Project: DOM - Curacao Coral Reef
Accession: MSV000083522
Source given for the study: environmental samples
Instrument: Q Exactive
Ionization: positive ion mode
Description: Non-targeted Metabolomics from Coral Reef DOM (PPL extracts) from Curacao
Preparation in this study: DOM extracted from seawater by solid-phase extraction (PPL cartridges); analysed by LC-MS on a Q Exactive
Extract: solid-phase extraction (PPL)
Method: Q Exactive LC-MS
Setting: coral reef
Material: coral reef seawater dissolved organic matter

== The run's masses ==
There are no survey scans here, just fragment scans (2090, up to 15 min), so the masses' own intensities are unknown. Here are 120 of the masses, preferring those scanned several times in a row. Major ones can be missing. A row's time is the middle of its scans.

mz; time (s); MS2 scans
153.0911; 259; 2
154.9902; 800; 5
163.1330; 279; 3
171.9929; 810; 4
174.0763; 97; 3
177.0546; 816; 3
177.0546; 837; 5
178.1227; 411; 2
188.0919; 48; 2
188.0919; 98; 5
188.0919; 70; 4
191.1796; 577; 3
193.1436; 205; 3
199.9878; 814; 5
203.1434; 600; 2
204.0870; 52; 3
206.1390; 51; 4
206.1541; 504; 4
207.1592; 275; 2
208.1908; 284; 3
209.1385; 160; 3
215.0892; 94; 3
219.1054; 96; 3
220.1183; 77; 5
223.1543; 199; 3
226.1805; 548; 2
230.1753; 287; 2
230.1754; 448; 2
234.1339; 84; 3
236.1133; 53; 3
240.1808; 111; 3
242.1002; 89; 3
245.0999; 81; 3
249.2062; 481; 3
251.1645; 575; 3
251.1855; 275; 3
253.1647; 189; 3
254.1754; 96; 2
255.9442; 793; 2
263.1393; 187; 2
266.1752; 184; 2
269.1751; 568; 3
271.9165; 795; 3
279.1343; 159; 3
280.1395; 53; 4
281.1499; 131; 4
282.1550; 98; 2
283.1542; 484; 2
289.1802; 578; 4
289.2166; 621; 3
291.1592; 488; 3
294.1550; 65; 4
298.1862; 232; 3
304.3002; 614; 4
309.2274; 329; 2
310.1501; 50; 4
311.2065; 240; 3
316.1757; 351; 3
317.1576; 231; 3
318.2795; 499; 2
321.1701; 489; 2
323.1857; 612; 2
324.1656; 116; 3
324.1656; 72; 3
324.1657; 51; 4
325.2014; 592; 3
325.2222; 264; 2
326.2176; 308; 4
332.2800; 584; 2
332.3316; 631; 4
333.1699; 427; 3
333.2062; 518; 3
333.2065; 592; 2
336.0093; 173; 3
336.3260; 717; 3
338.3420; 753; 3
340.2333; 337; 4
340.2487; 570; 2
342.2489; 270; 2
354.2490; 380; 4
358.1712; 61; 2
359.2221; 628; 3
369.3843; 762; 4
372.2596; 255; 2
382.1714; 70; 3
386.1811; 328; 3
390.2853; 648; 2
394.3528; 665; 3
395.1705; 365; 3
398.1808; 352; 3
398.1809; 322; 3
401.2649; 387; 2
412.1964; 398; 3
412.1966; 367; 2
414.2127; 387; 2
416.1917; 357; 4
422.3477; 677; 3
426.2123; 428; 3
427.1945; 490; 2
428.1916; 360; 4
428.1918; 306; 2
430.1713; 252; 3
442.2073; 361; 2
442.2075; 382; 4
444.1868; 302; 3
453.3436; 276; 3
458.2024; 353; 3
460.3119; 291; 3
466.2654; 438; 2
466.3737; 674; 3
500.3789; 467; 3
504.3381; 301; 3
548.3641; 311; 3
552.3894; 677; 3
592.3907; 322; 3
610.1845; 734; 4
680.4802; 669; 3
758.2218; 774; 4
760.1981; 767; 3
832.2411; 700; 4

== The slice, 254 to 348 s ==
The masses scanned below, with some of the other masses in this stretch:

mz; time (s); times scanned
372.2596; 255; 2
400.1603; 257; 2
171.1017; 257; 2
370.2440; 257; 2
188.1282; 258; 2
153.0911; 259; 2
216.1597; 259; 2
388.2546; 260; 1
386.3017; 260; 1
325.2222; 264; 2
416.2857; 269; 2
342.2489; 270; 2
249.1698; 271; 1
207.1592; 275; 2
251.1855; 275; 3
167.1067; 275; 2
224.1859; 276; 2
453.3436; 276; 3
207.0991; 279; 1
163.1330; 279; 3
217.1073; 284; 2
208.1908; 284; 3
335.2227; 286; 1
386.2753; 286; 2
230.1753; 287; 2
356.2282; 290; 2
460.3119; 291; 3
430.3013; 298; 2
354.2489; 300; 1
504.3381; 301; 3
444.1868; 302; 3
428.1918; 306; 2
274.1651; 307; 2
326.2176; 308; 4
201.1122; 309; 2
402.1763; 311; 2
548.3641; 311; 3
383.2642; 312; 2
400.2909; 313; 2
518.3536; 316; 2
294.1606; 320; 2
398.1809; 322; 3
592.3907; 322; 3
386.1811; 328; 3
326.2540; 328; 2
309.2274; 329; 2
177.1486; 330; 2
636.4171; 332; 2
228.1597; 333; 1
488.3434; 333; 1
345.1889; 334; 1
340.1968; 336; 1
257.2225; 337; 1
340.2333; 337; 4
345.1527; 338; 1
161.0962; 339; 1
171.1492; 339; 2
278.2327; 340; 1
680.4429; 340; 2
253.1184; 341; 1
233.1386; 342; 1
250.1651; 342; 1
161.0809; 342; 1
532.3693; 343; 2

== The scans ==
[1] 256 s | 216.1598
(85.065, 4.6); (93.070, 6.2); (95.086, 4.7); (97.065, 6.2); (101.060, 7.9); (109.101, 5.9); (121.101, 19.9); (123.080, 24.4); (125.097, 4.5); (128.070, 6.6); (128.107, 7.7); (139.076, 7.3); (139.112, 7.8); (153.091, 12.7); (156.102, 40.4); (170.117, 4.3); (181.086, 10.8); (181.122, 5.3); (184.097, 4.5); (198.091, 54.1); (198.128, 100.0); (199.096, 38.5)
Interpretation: Tentative composition C11H22NO3+.

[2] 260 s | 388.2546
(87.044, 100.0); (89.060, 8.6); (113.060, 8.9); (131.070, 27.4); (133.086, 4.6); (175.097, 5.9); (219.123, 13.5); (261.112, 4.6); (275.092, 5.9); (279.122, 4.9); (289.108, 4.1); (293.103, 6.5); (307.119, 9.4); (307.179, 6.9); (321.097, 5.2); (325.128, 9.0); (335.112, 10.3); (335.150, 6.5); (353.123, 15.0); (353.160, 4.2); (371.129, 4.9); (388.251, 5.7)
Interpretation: [M+NH4]+ of C16H34O9; best candidate, uncertain: Octaethylene glycol, OCCOCCOCCOCCOCCOCCOCCOCCO. Estimated probability 0.56.
Possible structures for C16H34O9 [M+NH4]+ (probability): Octaethylene glycol, OCCOCCOCCOCCOCCOCCOCCOCCO (56%); none of these (44%)
Fragment ions: 87.044 = C4H7O2+; 89.060 = C4H9O2+; 113.060 = C6H9O2+; 131.070 = C6H11O3+; 133.086 = C6H13O3+; 175.097 = C8H15O4+; 388.251 = precursor

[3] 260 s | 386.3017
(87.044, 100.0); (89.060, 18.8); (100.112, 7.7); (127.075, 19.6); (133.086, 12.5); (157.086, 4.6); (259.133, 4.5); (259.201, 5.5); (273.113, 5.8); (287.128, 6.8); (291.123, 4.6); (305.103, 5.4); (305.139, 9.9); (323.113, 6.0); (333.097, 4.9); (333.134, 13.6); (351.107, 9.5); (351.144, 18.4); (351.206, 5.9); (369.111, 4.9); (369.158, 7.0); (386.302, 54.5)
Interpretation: Candidate ion formulas, none certain: C20H40N3O4+ 0.28. Low-mass fragments fit 133.086 C6H13O3+, 127.075 C7H11O2+, 100.112 C6H14N+, 89.060 C4H9O2+, 87.044 C4H7O2+. Often a marker: 89.060 (polyethylene glycol unit); isomers are possible.

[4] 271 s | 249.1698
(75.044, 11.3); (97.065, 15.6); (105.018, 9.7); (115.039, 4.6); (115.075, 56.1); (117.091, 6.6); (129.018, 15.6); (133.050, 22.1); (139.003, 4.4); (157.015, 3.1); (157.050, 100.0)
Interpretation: Ion C12H25O5+, likely [M+H]+ of C12H24O5; structure open.

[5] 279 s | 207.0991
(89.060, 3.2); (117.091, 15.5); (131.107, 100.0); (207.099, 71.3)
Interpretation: Ion C10H16NaO3+, likely [M+Na]+ of C10H16O3; structure open. This ion alone may not settle the call. Estimated probability 0.84.
Fragment ions: 117.091 = C6H13O2+ loss of C4H3NaO; 131.107 = C7H15O2+ loss of C3HNaO; 207.099 = precursor

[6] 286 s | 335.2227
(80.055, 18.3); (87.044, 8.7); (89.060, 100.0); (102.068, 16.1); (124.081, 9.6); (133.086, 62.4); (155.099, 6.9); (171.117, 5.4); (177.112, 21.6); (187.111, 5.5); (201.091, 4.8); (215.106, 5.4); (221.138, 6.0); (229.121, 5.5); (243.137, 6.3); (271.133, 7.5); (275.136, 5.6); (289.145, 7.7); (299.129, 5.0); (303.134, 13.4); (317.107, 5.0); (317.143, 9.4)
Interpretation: Ion C20H31O4+, likely [M+H]+ of C20H30O4; structure open. Estimated probability 0.78.
Fragment ions: 87.044 = C4H7O2+; 171.117 = C13H15+; 187.111 = C13H15O+

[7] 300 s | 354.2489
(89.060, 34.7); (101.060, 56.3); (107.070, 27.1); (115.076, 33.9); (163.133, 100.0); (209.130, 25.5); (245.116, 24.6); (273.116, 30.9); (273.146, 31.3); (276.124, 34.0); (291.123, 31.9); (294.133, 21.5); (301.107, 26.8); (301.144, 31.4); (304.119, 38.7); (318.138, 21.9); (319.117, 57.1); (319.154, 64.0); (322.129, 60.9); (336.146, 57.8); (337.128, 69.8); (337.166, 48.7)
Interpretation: Tentative composition C16H36NO7+. The call may need more than this one scan. Much of the strong signal is not assigned to this ion.

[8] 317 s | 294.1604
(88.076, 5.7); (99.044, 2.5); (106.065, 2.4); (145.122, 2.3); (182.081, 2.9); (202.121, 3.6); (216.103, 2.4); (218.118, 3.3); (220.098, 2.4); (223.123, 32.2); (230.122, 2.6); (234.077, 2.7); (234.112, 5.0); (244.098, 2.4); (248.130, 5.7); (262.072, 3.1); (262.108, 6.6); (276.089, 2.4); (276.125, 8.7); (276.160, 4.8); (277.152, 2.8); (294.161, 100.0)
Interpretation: Low-mass fragments fit 106.065 C7H8N+, 88.076 C4H10NO+.

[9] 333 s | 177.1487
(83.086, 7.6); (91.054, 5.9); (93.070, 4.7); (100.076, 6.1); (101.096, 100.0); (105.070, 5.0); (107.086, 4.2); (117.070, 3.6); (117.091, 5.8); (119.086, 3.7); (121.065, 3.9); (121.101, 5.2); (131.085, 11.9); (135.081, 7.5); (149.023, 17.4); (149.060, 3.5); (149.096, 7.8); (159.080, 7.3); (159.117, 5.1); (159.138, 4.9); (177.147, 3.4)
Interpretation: Ion C9H21O3+, likely [M+H]+ of C9H20O3; structure open. Estimated probability 0.98.
Possible structures for C9H20O3 [M+H]+ (probability): 1-(1-propoxypropan-2-yloxy)propan-2-ol, CCCOCC(C)OCC(C)O (13%); none of these (87%)
Fragment ions: 83.086 = C6H11+; 93.070 = C7H9+; 101.096 = C6H13O+ loss of C3H8O2; 107.086 = C8H11+; 117.091 = C6H13O2+ loss of C3H8O; 159.138 = C9H19O2+ loss of H2O; 177.147 = precursor

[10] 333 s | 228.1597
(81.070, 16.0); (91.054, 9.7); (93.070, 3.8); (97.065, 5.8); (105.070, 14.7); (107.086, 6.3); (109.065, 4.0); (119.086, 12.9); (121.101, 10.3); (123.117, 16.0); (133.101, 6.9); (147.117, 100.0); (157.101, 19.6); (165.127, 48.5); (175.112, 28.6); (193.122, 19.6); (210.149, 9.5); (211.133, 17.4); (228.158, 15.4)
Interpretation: Ion formula C12H22NO3+; adduct and structure open. Estimated probability 1.00.
Fragment ions: 81.070 = C6H9+; 91.054 = C7H7+; 97.065 = C6H9O+; 105.070 = C8H9+; 107.086 = C8H11+; 109.065 = C7H9O+; 119.086 = C9H11+; 121.101 = C9H13+; 123.117 = C9H15+; 133.101 = C10H13+; 147.117 = C11H15+; 157.101 = C12H13+; 165.127 = C11H17O+ loss of CH5NO2; 175.112 = C12H15O+ loss of 2 H2O + NH3; 193.122 = C12H17O2+ loss of H2O + NH3; 210.149 = C12H20NO2+ loss of H2O; 211.133 = C12H19O3+ loss of NH3; 228.158 = precursor

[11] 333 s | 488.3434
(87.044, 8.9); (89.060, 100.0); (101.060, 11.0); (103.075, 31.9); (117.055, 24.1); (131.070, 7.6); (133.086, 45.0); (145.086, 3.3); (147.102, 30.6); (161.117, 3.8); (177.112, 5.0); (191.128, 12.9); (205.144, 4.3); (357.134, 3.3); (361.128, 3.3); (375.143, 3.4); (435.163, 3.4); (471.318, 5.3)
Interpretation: Ion C22H50NO10+, likely [M+NH4]+ of C22H46O10; structure open. Estimated probability 0.99. Class: Organooxygen compounds.
Fragment ions: 87.044 = C4H7O2+; 89.060 = C4H9O2+; 101.060 = C5H9O2+; 103.075 = C5H11O2+; 117.055 = C5H9O3+; 131.070 = C6H11O3+; 133.086 = C6H13O3+; 147.102 = C7H15O3+; 177.112 = C8H17O4+; 191.128 = C9H19O4+; 205.144 = C10H21O4+; 471.318 = C22H47O10+ loss of NH3

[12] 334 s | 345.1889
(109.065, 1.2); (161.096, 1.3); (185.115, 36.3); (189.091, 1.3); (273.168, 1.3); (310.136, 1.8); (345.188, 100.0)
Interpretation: Ion C15H30NaO7+, likely [M+Na]+ of C15H30O7; structure open. This ion alone may not settle the call. Estimated probability 0.92.
Fragment ions: 185.115 = C8H18NaO3+; 345.188 = precursor

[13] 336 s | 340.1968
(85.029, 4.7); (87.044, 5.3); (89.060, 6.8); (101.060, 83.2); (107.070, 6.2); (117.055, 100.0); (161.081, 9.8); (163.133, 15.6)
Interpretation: Ion C14H30NO8+, likely [M+NH4]+ of C14H26O8; structure open. Estimated probability 0.93.
Possible structures for C14H26O8 [M+NH4]+ (probability): COC(=O)COCCOCCOCCOCCOCC(C)=O (in silico) (13%); COC(=O)CCOCCOCCOCCOCCC(=O)OC (3%); O=CCCOCCOCCOCCOCCOCCC(=O)O (3%); none of these (81%)
Fragment ions: 85.029 = C4H5O2+; 87.044 = C4H7O2+; 89.060 = C4H9O2+; 101.060 = C5H9O2+; 107.070 = C4H11O3+; 117.055 = C5H9O3+; 161.081 = C7H13O4+; 163.133 = C8H19O3+

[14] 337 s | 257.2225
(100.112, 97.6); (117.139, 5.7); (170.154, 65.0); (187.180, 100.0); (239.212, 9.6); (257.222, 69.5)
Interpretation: Ion formula C14H29N2O2+; adduct and structure open. Estimated probability 1.00.
Fragment ions: 100.112 = C6H14N+; 117.139 = C6H17N2+; 170.154 = C10H20NO+ loss of C4H9NO; 187.180 = C10H23N2O+ loss of C4H6O; 239.212 = C14H27N2O+ loss of H2O; 257.222 = precursor

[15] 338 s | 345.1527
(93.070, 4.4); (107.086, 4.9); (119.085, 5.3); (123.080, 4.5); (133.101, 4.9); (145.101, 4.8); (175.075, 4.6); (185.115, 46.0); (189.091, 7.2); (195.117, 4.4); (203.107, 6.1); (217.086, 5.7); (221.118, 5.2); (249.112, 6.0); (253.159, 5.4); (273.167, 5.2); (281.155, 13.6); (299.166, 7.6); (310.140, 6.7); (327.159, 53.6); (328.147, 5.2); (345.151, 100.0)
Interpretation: Elutes with scan 13, and together they fit one molecule, C14H26O8, as [M+NH4]+ there and [M+Na]+ here. The ion is then C14H26NaO8+.

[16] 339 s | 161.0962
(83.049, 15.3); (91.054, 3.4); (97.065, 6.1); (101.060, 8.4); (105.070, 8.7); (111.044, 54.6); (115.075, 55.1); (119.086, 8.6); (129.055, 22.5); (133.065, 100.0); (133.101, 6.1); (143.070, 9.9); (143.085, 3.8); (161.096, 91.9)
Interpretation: Ion formula C11H13O+; adduct and structure open.

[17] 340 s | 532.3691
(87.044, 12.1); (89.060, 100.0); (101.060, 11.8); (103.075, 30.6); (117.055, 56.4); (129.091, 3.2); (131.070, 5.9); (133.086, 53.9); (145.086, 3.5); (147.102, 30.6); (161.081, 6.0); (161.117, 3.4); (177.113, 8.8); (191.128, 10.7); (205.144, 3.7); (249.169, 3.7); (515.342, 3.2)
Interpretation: Ion C24H54NO11+, likely [M+NH4]+ of C24H50O11; structure open. Estimated probability 0.96. Class: Organooxygen compounds.
Possible structures for C24H50O11 [M+NH4]+ (probability): COCCOCCOCCOCCOCCOCCOCCOCCOCCOCCOC(C)C (11%); none of these (89%)
Fragment ions: 87.044 = C4H7O2+; 89.060 = C4H9O2+; 101.060 = C5H9O2+; 103.075 = C5H11O2+; 117.055 = C5H9O3+; 131.070 = C6H11O3+; 133.086 = C6H13O3+; 147.102 = C7H15O3+; 161.081 = C7H13O4+; 177.113 = C8H17O4+; 191.128 = C9H19O4+

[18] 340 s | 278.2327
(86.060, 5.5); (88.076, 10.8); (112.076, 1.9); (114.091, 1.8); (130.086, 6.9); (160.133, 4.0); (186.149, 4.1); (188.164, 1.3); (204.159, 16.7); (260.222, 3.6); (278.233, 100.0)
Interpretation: Ion C14H32NO4+, likely [M+H]+ of C14H31NO4; structure open. Estimated probability 1.00.
Possible structures for C14H31NO4 [M+H]+ (probability): 1-butoxy-3-[(3-butoxy-2-hydroxypropyl)amino]propan-2-ol, CCCCOCC(O)CNCC(O)COCCCC (44%); none of these (56%)
Fragment ions: 86.060 = C4H8NO+; 88.076 = C4H10NO+; 112.076 = C6H10NO+; 114.091 = C6H12NO+; 130.086 = C6H12NO2+; 160.133 = C8H18NO2+; 188.164 = C10H22NO2+ loss of C4H10O2; 204.159 = C10H22NO3+ loss of C4H10O; 260.222 = C14H30NO3+ loss of H2O; 278.233 = precursor

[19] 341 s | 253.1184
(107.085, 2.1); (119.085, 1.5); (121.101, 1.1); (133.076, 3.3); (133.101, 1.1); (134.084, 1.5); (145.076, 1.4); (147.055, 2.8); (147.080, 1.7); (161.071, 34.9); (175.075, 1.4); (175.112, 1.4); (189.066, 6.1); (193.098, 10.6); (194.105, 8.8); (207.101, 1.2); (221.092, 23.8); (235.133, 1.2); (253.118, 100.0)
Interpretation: Ion C12H17N2O4+, likely [M+H]+ of C12H16N2O4; structure open. Estimated probability 0.99.
Possible structures for C12H16N2O4 [M+H]+ (probability): methyl 3-[5-(3-methoxy-3-oxopropyl)pyrazin-2-yl]propanoate, COC(=O)CCc1cnc(CCC(=O)OC)cn1 (11%); none of these (89%)
Fragment ions: 107.085 = C8H11+; 119.085 = C9H11+; 133.076 = C8H9N2+; 147.055 = C8H7N2O+; 147.080 = C10H11O+; 161.071 = C9H9N2O+ loss of C3H8O3; 175.075 = C11H11O2+ loss of CH6N2O2; 189.066 = C10H9N2O2+; 193.098 = C10H13N2O2+ loss of C2H4O2; 194.105 = C10H14N2O2+•; 221.092 = C11H13N2O3+ loss of CH4O; 253.118 = precursor

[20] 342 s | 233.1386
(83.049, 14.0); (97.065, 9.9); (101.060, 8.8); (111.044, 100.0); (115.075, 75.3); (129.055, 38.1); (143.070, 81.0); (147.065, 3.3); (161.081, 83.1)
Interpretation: Ion C11H21O5+, likely [M+H]+ of C11H20O5; structure open. Estimated probability 1.00.
Possible structures for C11H20O5 [M+H]+ (probability): 6-O-(4-hydroxybutyl) 1-O-methyl hexanedioate, COC(=O)CCCCC(=O)OCCCCO (26%); 7-(4-hydroxybutoxy)-7-oxoheptanoic acid, O=C(O)CCCCCC(=O)OCCCCO (16%); neopentyl glycol adipate, CC(C)(CO)COC(=O)CCCCC(=O)O (3%); none of these (55%)
Fragment ions: 83.049 = C5H7O+; 97.065 = C6H9O+; 101.060 = C5H9O2+; 111.044 = C6H7O2+; 115.075 = C6H11O2+; 129.055 = C6H9O3+; 143.070 = C7H11O3+ loss of C4H10O2; 161.081 = C7H13O4+ loss of C4H8O

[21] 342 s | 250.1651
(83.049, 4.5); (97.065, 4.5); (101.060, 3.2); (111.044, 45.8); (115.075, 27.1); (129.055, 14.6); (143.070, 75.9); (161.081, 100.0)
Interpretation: Appears at about the same time as scan 20, and the two masses fit one molecule, C11H20O5, as [M+H]+ there and [M+NH4]+ here. So this ion is probably C11H24NO5+.
Possible structures for C11H20O5 [M+NH4]+ (probability): 7-(4-hydroxybutoxy)-7-oxoheptanoic acid, O=C(O)CCCCCC(=O)OCCCCO (11%); 6-O-(4-hydroxybutyl) 1-O-methyl hexanedioate, COC(=O)CCCCC(=O)OCCCCO (8%); none of these (81%)
Fragment ions: 83.049 = C5H7O+; 97.065 = C6H9O+; 111.044 = C6H7O2+; 115.075 = C6H11O2+; 129.055 = C6H9O3+; 161.081 = C7H13O4+ loss of C4H11NO

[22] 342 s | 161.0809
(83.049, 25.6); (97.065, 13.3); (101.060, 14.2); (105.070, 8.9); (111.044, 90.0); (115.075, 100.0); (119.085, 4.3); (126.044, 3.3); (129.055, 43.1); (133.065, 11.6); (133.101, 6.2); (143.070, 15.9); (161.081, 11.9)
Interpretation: Ion formula C7H13O4+; adduct and structure open. May be an in-source fragment. Estimated probability 1.00.
Fragment ions: 83.049 = C5H7O+ loss of C2H6O3; 97.065 = C6H9O+ loss of CH2O2 + H2O; 101.060 = C5H9O2+ loss of C2H4O2; 111.044 = C6H7O2+; 115.075 = C6H11O2+ loss of CH2O2; 129.055 = C6H9O3+ loss of CH4O; 143.070 = C7H11O3+ loss of H2O; 161.081 = precursor

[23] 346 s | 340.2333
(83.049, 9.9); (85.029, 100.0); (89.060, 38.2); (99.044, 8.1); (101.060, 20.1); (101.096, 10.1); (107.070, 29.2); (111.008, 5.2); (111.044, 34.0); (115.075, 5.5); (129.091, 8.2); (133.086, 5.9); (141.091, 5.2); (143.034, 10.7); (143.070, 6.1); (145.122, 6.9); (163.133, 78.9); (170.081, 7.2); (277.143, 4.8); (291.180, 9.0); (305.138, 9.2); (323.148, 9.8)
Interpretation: This mass peaks at the same time as that of scan 12, and together they fit one molecule, C15H30O7, as [M+Na]+ there and [M+NH4]+ here. So this ion is probably C15H34NO7+.
Fragment ions: 83.049 = C5H7O+; 85.029 = C4H5O2+; 89.060 = C4H9O2+; 99.044 = C5H7O2+; 101.060 = C5H9O2+; 101.096 = C6H13O+; 107.070 = C4H11O3+; 111.008 = C5H3O3+; 111.044 = C6H7O2+; 115.075 = C6H11O2+; 129.091 = C7H13O2+; 133.086 = C6H13O3+; 141.091 = C8H13O2+; 143.034 = C6H7O4+; 143.070 = C7H11O3+; 145.122 = C8H17O2+; 163.133 = C8H19O3+; 170.081 = C8H12NO3+; 291.180 = C14H27O6+

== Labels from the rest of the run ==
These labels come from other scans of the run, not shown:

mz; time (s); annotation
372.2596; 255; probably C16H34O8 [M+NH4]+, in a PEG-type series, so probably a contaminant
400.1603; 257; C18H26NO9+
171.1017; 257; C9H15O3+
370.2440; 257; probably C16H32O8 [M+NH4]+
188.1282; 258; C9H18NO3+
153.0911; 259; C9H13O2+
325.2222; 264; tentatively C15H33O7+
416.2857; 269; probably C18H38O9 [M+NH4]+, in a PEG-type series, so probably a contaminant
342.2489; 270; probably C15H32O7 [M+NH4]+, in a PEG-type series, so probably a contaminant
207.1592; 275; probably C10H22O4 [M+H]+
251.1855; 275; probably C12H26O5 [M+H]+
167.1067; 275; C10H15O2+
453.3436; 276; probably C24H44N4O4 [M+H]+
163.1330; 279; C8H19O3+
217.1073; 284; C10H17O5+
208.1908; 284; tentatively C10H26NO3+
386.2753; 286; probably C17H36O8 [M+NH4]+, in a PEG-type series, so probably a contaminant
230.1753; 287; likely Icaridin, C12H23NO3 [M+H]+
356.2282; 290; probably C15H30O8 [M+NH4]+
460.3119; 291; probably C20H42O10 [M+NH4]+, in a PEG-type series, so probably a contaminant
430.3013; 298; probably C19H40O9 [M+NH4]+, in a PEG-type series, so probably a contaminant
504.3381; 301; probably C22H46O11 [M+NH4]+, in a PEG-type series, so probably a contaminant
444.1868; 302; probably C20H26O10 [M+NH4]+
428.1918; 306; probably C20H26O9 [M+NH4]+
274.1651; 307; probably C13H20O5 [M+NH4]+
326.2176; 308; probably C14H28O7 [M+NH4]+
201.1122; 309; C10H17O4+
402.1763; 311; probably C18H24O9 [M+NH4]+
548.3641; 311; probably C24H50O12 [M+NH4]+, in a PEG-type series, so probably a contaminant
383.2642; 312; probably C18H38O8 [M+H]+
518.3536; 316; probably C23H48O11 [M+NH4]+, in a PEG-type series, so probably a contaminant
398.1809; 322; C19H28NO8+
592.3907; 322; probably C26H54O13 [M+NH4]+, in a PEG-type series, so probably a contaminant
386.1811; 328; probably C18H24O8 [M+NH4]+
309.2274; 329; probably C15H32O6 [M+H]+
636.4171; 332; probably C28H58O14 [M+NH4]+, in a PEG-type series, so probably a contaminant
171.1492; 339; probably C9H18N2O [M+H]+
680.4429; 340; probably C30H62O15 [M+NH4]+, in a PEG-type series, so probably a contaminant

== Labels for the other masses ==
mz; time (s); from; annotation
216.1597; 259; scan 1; tentatively C11H22NO3+
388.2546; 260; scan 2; tentatively Octaethylene glycol, C16H34O9 [M+NH4]+, usually a lab contaminant
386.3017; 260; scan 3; unknown
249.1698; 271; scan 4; probably C12H24O5 [M+H]+
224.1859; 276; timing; probably [M+NH4]+ of the molecule that gives 207.1592 (C10H22O4)
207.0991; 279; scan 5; probably C10H16O3 [M+Na]+
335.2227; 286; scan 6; probably C20H30O4 [M+H]+
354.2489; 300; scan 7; tentatively C16H36NO7+ (the spectrum may be mixed)
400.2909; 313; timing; probably [M+NH4]+ of the molecule that gives 383.2642 (C18H38O8)
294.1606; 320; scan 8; unknown
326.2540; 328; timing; probably [M+NH4]+ of the molecule that gives 309.2274 (C15H32O6)
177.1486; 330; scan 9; probably C9H20O3 [M+H]+
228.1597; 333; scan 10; C12H22NO3+
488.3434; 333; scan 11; probably C22H46O10 [M+NH4]+, in a PEG-type series, so probably a contaminant
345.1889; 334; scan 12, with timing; probably [M+Na]+ of the molecule that gives 340.2333 (C15H30O7)
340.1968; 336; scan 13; probably C14H26O8 [M+NH4]+, in a PEG-type series, so probably a contaminant
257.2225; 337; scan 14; C14H29N2O2+
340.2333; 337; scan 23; probably C15H30O7 [M+NH4]+
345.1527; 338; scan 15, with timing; probably [M+Na]+ of the molecule that gives 340.1968 (C14H26O8), in a PEG-type series, so probably a contaminant
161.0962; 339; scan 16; probably C11H13O+
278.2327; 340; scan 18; probably C14H31NO4 [M+H]+
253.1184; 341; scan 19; probably C12H16N2O4 [M+H]+
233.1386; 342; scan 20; probably C11H20O5 [M+H]+
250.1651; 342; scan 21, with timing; probably [M+NH4]+ of the molecule that gives 233.1386 (C11H20O5)
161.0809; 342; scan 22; C7H13O4+
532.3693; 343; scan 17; probably C24H50O11 [M+NH4]+, in a PEG-type series, so probably a contaminant

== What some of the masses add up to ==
- At 275 s, 2 masses probably come from one molecule, C10H22O4: 207.1592 [M+H]+ and 224.1859 [M+NH4]+.
- At 312 s, 2 masses probably come from one molecule, C18H38O8: 383.2642 [M+H]+ and 400.2909 [M+NH4]+.
- At 329 s, 2 masses probably come from one molecule, C15H32O6: 309.2274 [M+H]+ and 326.2540 [M+NH4]+.
- At 336 s, 2 masses probably come from one molecule, C14H26O8, in a PEG-type series, so probably a contaminant: 340.1968 [M+NH4]+ and 345.1527 [M+Na]+.
- At 337 s, 2 masses probably come from one molecule, C15H30O7: 340.2333 [M+NH4]+ and 345.1889 [M+Na]+.
- At 342 s, 2 masses probably come from one molecule, C11H20O5: 233.1386 [M+H]+ and 250.1651 [M+NH4]+.